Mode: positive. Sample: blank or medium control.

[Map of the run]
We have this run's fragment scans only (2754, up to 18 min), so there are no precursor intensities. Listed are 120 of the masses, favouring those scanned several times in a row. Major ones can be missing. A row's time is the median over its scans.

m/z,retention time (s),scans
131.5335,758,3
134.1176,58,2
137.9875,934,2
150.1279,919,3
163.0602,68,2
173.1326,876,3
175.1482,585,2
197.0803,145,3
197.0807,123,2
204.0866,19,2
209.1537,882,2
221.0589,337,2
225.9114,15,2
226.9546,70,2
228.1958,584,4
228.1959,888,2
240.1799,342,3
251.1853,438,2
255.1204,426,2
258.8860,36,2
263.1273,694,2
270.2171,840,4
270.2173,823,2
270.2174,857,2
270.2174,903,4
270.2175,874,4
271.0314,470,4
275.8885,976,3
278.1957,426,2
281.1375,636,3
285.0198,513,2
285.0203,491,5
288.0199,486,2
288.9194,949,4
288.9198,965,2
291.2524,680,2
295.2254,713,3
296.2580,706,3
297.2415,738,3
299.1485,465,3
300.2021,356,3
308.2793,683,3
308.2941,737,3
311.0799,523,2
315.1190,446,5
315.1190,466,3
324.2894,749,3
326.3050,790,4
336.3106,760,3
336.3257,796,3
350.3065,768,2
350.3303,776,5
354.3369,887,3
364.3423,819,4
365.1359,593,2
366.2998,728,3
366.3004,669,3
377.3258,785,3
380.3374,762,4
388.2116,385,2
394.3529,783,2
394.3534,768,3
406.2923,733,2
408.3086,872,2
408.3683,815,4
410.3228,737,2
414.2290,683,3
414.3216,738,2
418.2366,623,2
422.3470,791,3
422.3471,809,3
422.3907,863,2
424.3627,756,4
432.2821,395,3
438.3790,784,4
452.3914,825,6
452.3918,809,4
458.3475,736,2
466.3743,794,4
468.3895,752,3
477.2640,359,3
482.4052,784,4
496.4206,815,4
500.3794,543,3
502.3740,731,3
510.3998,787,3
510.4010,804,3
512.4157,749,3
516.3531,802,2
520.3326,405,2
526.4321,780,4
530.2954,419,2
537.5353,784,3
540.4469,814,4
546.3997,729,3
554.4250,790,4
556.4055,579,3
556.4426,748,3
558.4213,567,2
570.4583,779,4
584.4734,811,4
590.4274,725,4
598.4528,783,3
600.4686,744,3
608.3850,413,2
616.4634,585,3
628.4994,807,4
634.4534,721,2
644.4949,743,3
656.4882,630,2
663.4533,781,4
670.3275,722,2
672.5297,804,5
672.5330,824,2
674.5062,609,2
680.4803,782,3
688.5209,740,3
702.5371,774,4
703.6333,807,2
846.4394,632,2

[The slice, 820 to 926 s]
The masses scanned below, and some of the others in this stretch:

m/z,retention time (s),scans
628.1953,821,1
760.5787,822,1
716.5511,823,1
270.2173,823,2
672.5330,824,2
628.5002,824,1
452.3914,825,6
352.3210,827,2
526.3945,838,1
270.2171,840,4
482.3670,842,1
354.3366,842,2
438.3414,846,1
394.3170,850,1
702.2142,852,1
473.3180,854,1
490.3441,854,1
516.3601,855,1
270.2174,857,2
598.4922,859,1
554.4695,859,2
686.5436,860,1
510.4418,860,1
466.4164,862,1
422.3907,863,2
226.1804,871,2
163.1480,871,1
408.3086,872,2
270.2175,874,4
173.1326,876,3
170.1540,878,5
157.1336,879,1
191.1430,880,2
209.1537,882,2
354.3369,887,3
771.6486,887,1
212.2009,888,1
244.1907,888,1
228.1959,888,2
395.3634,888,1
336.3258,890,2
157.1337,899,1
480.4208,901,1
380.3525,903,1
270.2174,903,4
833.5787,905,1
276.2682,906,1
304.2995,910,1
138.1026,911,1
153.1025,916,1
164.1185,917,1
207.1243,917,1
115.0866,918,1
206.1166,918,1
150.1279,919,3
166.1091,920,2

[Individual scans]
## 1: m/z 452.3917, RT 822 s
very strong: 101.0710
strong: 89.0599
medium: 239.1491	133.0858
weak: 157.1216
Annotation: The ion is C24H54NO6+. Much of the strong signal is not assigned to this ion.

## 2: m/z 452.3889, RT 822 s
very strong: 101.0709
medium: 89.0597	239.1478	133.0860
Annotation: No annotation.

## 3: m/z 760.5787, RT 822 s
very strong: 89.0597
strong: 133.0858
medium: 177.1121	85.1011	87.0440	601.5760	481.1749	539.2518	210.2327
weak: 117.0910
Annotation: Likely formula C38H78O13 ([M+NH4]+, ion C38H82NO13+). Class: Organooxygen compounds.
Assigned peaks:
85.1011 C6H13+
87.0440 C4H7O2+
89.0597 C4H9O2+
117.0910 C6H13O2+
133.0858 C6H13O3+
177.1121 C8H17O4+
601.5760 C37H77O5+

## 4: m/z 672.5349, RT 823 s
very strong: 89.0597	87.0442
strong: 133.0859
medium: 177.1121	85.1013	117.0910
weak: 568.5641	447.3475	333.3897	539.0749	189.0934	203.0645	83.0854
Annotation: No annotation.

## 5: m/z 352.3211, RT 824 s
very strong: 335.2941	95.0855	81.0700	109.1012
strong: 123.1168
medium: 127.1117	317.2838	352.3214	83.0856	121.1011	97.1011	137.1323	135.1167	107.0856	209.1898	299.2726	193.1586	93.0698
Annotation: Likely formula C22H38O2 ([M+NH4]+, ion C22H42NO2+).
Assigned peaks:
81.0700 C6H9+
83.0856 C6H11+
93.0698 C7H9+
95.0855 C7H11+
97.1011 C7H13+
107.0856 C8H11+
109.1012 C8H13+
121.1011 C9H13+
123.1168 C9H15+
127.1117 C8H15O+
135.1167 C10H15+
137.1323 C10H17+
193.1586 C13H21O+
209.1898 C14H25O+
299.2726 C22H35+ (2 H2O + NH3 lost)
317.2838 C22H37O+ (H2O + NH3 lost)
335.2941 C22H39O2+ (NH3 lost)
352.3214 C22H42NO2+ (precursor)

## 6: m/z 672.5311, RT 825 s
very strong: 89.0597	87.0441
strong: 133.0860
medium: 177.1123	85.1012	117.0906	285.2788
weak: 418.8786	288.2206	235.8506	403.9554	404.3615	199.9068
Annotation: Unassigned.

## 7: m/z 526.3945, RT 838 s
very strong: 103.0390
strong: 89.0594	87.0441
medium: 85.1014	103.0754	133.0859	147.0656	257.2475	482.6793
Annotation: Likely formula C26H52O9 ([M+NH4]+, ion C26H56NO9+). Class: Carboxylic acids and derivatives.
Assigned peaks:
85.1014 C6H13+
87.0441 C4H7O2+
89.0594 C4H9O2+
103.0390 C4H7O3+
103.0754 C5H11O2+
133.0859 C6H13O3+
147.0656 C6H11O4+
257.2475 C16H33O2+
Ranked candidates for C26H52O9 [M+NH4]+:
0.24 CCCCCCCCCCCCOCCOCCOCCOCCOCCOCCOCC(=O)O
0.76 something else

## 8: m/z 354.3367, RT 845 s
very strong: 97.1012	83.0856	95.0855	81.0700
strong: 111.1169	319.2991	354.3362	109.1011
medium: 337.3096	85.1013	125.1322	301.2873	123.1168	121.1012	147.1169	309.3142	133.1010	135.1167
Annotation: Level 3: related to the [M+H]+ ion of a known compound, NCCCCCCCCCCCCCCCC(=O)C1CCCCC1, with +O (+15.9949 Da). (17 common, 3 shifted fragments) Likely C22H43NO2, observed as [M+H]+. The scaffold is a hypothesis.
Assigned peaks:
81.0700 C6H9+
83.0856 C6H11+
85.1013 C6H13+
95.0855 C7H11+
97.1012 C7H13+
109.1011 C8H13+
111.1169 C8H15+
121.1012 C9H13+
123.1168 C9H15+
125.1322 C9H17+
135.1167 C10H15+
319.2991 C22H39O+ (H2O + NH3 lost)
337.3096 C22H41O2+ (NH3 lost)
354.3362 C22H44NO2+ (precursor)

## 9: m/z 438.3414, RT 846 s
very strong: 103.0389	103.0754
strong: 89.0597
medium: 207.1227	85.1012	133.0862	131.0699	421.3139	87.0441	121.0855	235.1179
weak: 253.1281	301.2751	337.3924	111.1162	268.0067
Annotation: Likely formula C22H44O7 ([M+NH4]+, ion C22H48NO7+).
Assigned peaks:
85.1012 C6H13+
87.0441 C4H7O2+
89.0597 C4H9O2+
103.0389 C4H7O3+
103.0754 C5H11O2+
111.1162 C8H15+
121.0855 C5H13O3+
131.0699 C6H11O3+
133.0862 C6H13O3+
207.1227 C9H19O5+
235.1179 C10H19O6+
253.1281 C10H21O7+
301.2751 C18H37O3+
421.3139 C22H45O7+ (NH3 lost)
Ranked candidates for C22H44O7 [M+NH4]+:
0.49 3,6,9,12,15-Pentaoxaheptacosanoicacid, CCCCCCCCCCCCOCCOCCOCCOCCOCC(=O)O
0.51 something else

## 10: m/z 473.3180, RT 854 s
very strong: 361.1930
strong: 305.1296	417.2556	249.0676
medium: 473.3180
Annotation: Likely formula C29H45O3P ([M+H]+, ion C29H46O3P+). Class: Benzene and substituted derivatives.
Assigned peaks:
249.0676 C13H14O3P+
305.1296 C17H22O3P+
361.1930 C21H30O3P+
417.2556 C25H38O3P+ (C4H8 lost)
473.3180 C29H46O3P+ (precursor)
Ranked candidates for C29H45O3P [M+H]+:
0.25 CC(C)(C)c1ccc(OP(C)(=O)Oc2ccc(C(C)(C)C)cc2C(C)(C)C)c(C(C)(C)C)c1
0.14 bis(2,4-ditert-butylphenyl) methyl phosphite, COP(Oc1ccc(C(C)(C)C)cc1C(C)(C)C)Oc1ccc(C(C)(C)C)cc1C(C)(C)C
0.11 Cc1cc(C(C)(C)C)c(OP(O)Oc2ccc(C(C)(C)C)cc2C(C)(C)C)c(C(C)(C)C)c1
0.50 something else

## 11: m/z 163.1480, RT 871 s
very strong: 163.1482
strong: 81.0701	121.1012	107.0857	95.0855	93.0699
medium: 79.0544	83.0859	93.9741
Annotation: The ion is C12H19+.
Assigned peaks:
79.0544 C6H7+ (C6H12 lost)
81.0701 C6H9+ (C6H10 lost)
83.0859 C6H11+ (C6H8 lost)
93.0699 C7H9+ (C5H10 lost)
95.0855 C7H11+ (C5H8 lost)
107.0857 C8H11+ (C4H8 lost)
121.1012 C9H13+ (C3H6 lost)
163.1482 C12H19+ (precursor)

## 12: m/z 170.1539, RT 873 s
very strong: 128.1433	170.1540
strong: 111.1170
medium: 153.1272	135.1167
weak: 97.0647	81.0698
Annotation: The ion is C10H20NO+.
Assigned peaks:
111.1170 C8H15+ (C2H5NO lost)
128.1433 C8H18N+ (C2H2O lost)
135.1167 C10H15+ (H2O + NH3 lost)
153.1272 C10H17O+ (NH3 lost)
170.1540 C10H20NO+ (precursor)

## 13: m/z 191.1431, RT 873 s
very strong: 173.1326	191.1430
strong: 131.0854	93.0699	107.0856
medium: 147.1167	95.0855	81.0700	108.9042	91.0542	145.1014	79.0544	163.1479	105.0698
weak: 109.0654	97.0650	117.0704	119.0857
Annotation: The ion is C13H19O+.
Assigned peaks:
79.0544 C6H7+
81.0700 C6H9+
91.0542 C7H7+
93.0699 C7H9+ (C6H10O lost)
95.0855 C7H11+ (C6H8O lost)
97.0650 C6H9O+ (C7H10 lost)
105.0698 C8H9+ (C5H10O lost)
107.0856 C8H11+ (C5H8O lost)
109.0654 C7H9O+ (C6H10 lost)
131.0854 C10H11+ (C3H8O lost)
145.1014 C11H13+ (C2H6O lost)
147.1167 C11H15+ (C2H4O lost)
163.1479 C12H19+ (CO lost)
173.1326 C13H17+ (H2O lost)
191.1430 C13H19O+ (precursor)

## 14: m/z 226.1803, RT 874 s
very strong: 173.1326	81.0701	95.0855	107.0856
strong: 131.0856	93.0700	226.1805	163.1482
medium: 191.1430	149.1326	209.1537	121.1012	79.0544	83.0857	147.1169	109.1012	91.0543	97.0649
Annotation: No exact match. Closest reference: Brassylic acid, O=C(O)CCCCCCCCCCCC(=O)O ([M+H-H2O]+ 227.1642), shifted by -0.9840 (+HN -O). 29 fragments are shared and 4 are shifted. That gives C13H24NO2+. Most simply O replaced by NH (such as acid to amide), position undetermined. The scaffold is a hypothesis.
Assigned peaks:
79.0544 C6H7+
81.0701 C6H9+
83.0857 C6H11+
91.0543 C7H7+
93.0700 C7H9+
95.0855 C7H11+
97.0649 C6H9O+
107.0856 C8H11+
109.1012 C8H13+
121.1012 C9H13+
131.0856 C10H11+
147.1169 C11H15+
149.1326 C11H17+ (C2H7NO2 lost)
163.1482 C12H19+ (CH5NO2 lost)
173.1326 C13H17+ (2 H2O + NH3 lost)
191.1430 C13H19O+ (H2O + NH3 lost)
209.1537 C13H21O2+ (NH3 lost)
226.1805 C13H24NO2+ (precursor)

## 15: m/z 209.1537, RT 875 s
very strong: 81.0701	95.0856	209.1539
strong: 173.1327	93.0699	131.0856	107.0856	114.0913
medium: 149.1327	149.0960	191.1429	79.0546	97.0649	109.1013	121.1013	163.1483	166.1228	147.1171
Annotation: The ion is C13H21O2+.
Assigned peaks:
79.0546 C6H7+
81.0701 C6H9+
93.0699 C7H9+
95.0856 C7H11+
97.0649 C6H9O+
107.0856 C8H11+
109.1013 C8H13+
121.1013 C9H13+ (C4H8O2 lost)
131.0856 C10H11+
147.1171 C11H15+ (C2H6O2 lost)
149.0960 C10H13O+ (C3H8O lost)
149.1327 C11H17+ (C2H4O2 lost)
163.1483 C12H19+ (CH2O2 lost)
173.1327 C13H17+ (2 H2O lost)
191.1429 C13H19O+ (H2O lost)
209.1539 C13H21O2+ (precursor)

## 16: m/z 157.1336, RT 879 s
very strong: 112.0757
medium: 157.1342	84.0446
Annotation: Likely formula C8H16N2O ([M+H]+, ion C8H17N2O+).
Assigned peaks:
84.0446 C4H6NO+ (C4H11N lost)
112.0757 C6H10NO+ (C2H7N lost)
157.1342 C8H17N2O+ (precursor)
Ranked candidates for C8H16N2O [M+H]+:
0.16 N-[3-(dimethylamino)propyl]prop-2-enamide, C=CC(=O)NCCCN(C)C
0.84 something else

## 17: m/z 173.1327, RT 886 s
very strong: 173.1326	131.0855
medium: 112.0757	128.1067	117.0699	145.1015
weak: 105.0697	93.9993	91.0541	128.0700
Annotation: The ion is C13H17+.
Assigned peaks:
91.0541 C7H7+ (C6H10 lost)
105.0697 C8H9+ (C5H8 lost)
117.0699 C9H9+ (C4H8 lost)
131.0855 C10H11+ (C3H6 lost)
145.1015 C11H13+ (C2H4 lost)
173.1326 C13H17+ (precursor)
Ranked candidates for C13H18O [M+H-H2O]+:
0.14 2-(5,6,7,8-tetrahydronaphthalen-2-yl)propan-2-ol, CC(C)(O)c1ccc2c(c1)CCCC2
0.04 2-methyl-6-propan-2-yl-2,3-dihydro-1H-inden-1-ol, CC(C)c1ccc2c(c1)C(O)C(C)C2
0.03 2-(5,6,7,8-tetrahydronaphthalen-1-yl)propan-2-ol, CC(C)(O)c1cccc2c1CCCC2
0.79 something else

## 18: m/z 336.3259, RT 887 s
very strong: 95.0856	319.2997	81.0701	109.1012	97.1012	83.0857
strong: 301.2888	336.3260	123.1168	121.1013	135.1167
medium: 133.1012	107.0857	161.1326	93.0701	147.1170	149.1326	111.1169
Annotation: The ion is C22H42NO+.
Assigned peaks:
81.0701 C6H9+
83.0857 C6H11+
93.0701 C7H9+
95.0856 C7H11+
97.1012 C7H13+
107.0857 C8H11+
109.1012 C8H13+
111.1169 C8H15+
121.1013 C9H13+
123.1168 C9H15+
133.1012 C10H13+
135.1167 C10H15+
147.1170 C11H15+
149.1326 C11H17+
161.1326 C12H17+
301.2888 C22H37+ (H2O + NH3 lost)
319.2997 C22H39O+ (NH3 lost)
336.3260 C22H42NO+ (precursor)

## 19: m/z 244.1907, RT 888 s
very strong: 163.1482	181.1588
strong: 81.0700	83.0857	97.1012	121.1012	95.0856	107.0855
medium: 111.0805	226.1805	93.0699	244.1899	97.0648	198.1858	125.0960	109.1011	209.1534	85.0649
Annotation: The ion is C13H26NO3+.
Assigned peaks:
81.0700 C6H9+
83.0857 C6H11+
85.0649 C5H9O+
93.0699 C7H9+
95.0856 C7H11+
97.0648 C6H9O+
97.1012 C7H13+
107.0855 C8H11+
109.1011 C8H13+
111.0805 C7H11O+
121.1012 C9H13+
125.0960 C8H13O+
163.1482 C12H19+
181.1588 C12H21O+ (CH5NO2 lost)
198.1858 C12H24NO+ (CH2O2 lost)
209.1534 C13H21O2+ (H2O + NH3 lost)
226.1805 C13H24NO2+ (H2O lost)
244.1899 C13H26NO3+ (precursor)

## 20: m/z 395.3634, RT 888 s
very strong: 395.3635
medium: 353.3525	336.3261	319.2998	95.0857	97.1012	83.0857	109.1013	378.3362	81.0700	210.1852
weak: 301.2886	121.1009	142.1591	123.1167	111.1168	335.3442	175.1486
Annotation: The ion is C24H47N2O2+.
Assigned peaks:
81.0700 C6H9+
83.0857 C6H11+
95.0857 C7H11+
97.1012 C7H13+
109.1013 C8H13+
111.1168 C8H15+
121.1009 C9H13+
123.1167 C9H15+
142.1591 C9H20N+
175.1486 C13H19+
210.1852 C13H24NO+
301.2886 C22H37+
319.2998 C22H39O+ (C2H8N2O lost)
335.3442 C22H43N2+ (C2H4O2 lost)
336.3261 C22H42NO+ (C2H5NO lost)
353.3525 C22H45N2O+ (C2H2O lost)
378.3362 C24H44NO2+ (NH3 lost)
395.3635 C24H47N2O2+ (precursor)

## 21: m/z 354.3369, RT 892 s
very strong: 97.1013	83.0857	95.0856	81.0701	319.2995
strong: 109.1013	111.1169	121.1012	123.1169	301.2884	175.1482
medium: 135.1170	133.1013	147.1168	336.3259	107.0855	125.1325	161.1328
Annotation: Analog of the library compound (NCCCCCCCCCCCCCCCC(=O)C1CCCCC1); mass difference +15.9949, +O. 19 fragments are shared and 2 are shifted. Formula C22H43NO2, [M+H]+. The formula is firmer than the structure.
Assigned peaks:
81.0701 C6H9+
83.0857 C6H11+
95.0856 C7H11+
97.1013 C7H13+
107.0855 C8H11+
109.1013 C8H13+
111.1169 C8H15+
121.1012 C9H13+
123.1169 C9H15+
125.1325 C9H17+
135.1170 C10H15+
319.2995 C22H39O+ (H2O + NH3 lost)

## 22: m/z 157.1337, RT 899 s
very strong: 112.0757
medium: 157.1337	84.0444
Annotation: Likely formula C8H16N2O ([M+H]+, ion C8H17N2O+).
Assigned peaks:
84.0444 C4H6NO+ (C4H11N lost)
112.0757 C6H10NO+ (C2H7N lost)
157.1337 C8H17N2O+ (precursor)
Ranked candidates for C8H16N2O [M+H]+:
0.16 N-[3-(dimethylamino)propyl]prop-2-enamide, C=CC(=O)NCCCN(C)C
0.84 something else

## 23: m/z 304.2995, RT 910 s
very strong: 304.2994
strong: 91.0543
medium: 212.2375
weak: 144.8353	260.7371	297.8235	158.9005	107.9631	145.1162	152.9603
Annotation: The ion is C21H38N+. Class: Benzene and substituted derivatives.
Assigned peaks:
91.0543 C7H7+
212.2375 C14H30N+ (C7H8 lost)
304.2994 C21H38N+ (precursor)

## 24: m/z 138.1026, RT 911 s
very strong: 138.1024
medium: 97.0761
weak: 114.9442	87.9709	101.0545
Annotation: The ion is C7H12N3+.
Assigned peaks:
97.0761 C5H9N2+ (C2H3N lost)
138.1024 C7H12N3+ (precursor)

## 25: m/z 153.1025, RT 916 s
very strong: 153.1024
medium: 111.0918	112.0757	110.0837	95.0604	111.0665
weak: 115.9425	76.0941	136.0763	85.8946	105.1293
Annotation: The ion is C8H13N2O+.
Assigned peaks:
95.0604 C5H7N2+ (C3H6O lost)
111.0918 C6H11N2+ (C2H2O lost)
112.0757 C6H10NO+ (C2H3N lost)
136.0763 C8H10NO+ (NH3 lost)
153.1024 C8H13N2O+ (precursor)

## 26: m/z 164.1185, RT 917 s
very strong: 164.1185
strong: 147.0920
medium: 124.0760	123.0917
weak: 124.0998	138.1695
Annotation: The ion is C9H14N3+.
Assigned peaks:
123.0917 C7H11N2+ (C2H3N lost)
147.0920 C9H11N2+ (NH3 lost)
164.1185 C9H14N3+ (precursor)

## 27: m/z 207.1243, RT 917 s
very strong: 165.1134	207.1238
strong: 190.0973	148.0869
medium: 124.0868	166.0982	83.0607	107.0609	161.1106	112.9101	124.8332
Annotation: The ion is C10H15N4O+.
Assigned peaks:
83.0607 C4H7N2+
107.0609 C6H7N2+
124.0868 C6H10N3+ (C4H5NO lost)
148.0869 C8H10N3+ (C2H5NO lost)
165.1134 C8H13N4+ (C2H2O lost)
166.0982 C8H12N3O+ (C2H3N lost)
190.0973 C10H12N3O+ (NH3 lost)
207.1238 C10H15N4O+ (precursor)

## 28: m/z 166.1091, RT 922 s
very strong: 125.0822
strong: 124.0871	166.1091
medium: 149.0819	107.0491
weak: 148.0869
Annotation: The ion is C7H12N5+.
Assigned peaks:
124.0871 C6H10N3+ (CH2N2 lost)
125.0822 C5H9N4+ (C2H3N lost)
149.0819 C7H9N4+ (NH3 lost)
166.1091 C7H12N5+ (precursor)

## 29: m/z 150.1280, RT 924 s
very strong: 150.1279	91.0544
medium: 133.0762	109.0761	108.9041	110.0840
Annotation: The ion is C10H16N+. Class: Benzene and substituted derivatives.
Assigned peaks:
91.0544 C7H7+ (C3H9N lost)
150.1279 C10H16N+ (precursor)

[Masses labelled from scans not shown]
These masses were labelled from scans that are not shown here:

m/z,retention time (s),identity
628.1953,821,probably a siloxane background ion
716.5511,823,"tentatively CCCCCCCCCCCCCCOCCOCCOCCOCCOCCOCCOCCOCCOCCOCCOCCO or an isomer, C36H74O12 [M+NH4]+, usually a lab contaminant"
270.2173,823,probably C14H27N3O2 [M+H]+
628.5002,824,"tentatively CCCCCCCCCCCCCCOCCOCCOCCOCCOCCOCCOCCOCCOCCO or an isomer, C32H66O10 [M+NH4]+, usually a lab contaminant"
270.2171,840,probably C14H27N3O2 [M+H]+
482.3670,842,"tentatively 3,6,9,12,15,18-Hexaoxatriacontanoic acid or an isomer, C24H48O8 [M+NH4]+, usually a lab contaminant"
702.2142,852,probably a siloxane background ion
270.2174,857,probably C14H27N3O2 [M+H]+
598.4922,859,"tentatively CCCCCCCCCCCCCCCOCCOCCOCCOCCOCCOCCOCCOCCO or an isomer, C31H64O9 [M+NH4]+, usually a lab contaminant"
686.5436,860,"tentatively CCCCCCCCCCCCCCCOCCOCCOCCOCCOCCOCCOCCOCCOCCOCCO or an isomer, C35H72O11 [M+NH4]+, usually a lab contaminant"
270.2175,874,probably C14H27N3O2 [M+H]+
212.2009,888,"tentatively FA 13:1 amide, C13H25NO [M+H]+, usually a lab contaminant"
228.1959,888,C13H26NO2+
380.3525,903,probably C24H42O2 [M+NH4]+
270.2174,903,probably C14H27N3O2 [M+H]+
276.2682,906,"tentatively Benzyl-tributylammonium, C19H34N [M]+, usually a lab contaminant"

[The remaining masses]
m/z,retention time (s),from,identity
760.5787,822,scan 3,"probably C38H78O13 [M+NH4]+, in a PEG-type series, so probably a contaminant"
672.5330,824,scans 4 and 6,not assigned
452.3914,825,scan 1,"probably C24H54NO6+ (the spectrum may be mixed), in a PEG-type series, so probably a contaminant"
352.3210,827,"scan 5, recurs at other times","probably C22H38O2 [M+NH4]+ (perhaps background, or a peak's tail)"
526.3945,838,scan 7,probably C26H52O9 [M+NH4]+
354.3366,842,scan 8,probably C22H43NO2 [M+H]+
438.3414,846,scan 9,probably C22H44O7 [M+NH4]+
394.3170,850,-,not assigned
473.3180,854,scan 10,probably C29H45O3P [M+H]+
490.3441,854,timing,probably [M+NH4]+ of the molecule that gives 473.3180 (C29H45O3P)
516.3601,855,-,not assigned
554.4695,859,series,"likely an ethoxylated polymer, one of a series 44.026 Da apart in neutral mass"
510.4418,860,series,"likely an ethoxylated polymer, one of a series 44.026 Da apart in neutral mass"
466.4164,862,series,"likely an ethoxylated polymer, one of a series 44.026 Da apart in neutral mass"
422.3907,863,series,"likely an ethoxylated polymer, one of a series 44.026 Da apart in neutral mass"
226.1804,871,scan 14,C13H24NO2+
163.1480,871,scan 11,C12H19+
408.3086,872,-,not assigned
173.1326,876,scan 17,C13H17+
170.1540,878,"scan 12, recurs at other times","C10H20NO+ (perhaps background, or a peak's tail)"
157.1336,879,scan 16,probably C8H16N2O [M+H]+
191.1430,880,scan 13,C13H19O+
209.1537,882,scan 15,C13H21O2+
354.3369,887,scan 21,probably C22H43NO2 [M+H]+
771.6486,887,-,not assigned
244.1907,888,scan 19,C13H26NO3+
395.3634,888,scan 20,C24H47N2O2+
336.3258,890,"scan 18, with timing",probably [M+H-H2O]+ of the molecule that gives 354.3369 (C22H43NO2)
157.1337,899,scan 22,probably C8H16N2O [M+H]+
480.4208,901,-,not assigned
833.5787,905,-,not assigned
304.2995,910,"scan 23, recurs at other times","C21H38N+ (perhaps background, or a peak's tail)"
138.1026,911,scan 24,C7H12N3+
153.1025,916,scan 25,C8H13N2O+
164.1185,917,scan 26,C9H14N3+
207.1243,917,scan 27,C10H15N4O+
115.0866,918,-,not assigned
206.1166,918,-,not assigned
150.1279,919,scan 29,C10H16N+
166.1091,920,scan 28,C7H12N5+

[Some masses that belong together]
- At 854 s, 2 masses probably come from one molecule, C29H45O3P: 473.3180 [M+H]+ and 490.3441 [M+NH4]+.
- At 887 s, 2 masses probably come from one molecule, C22H43NO2: 354.3369 [M+H]+ and 336.3258 [M+H-H2O]+.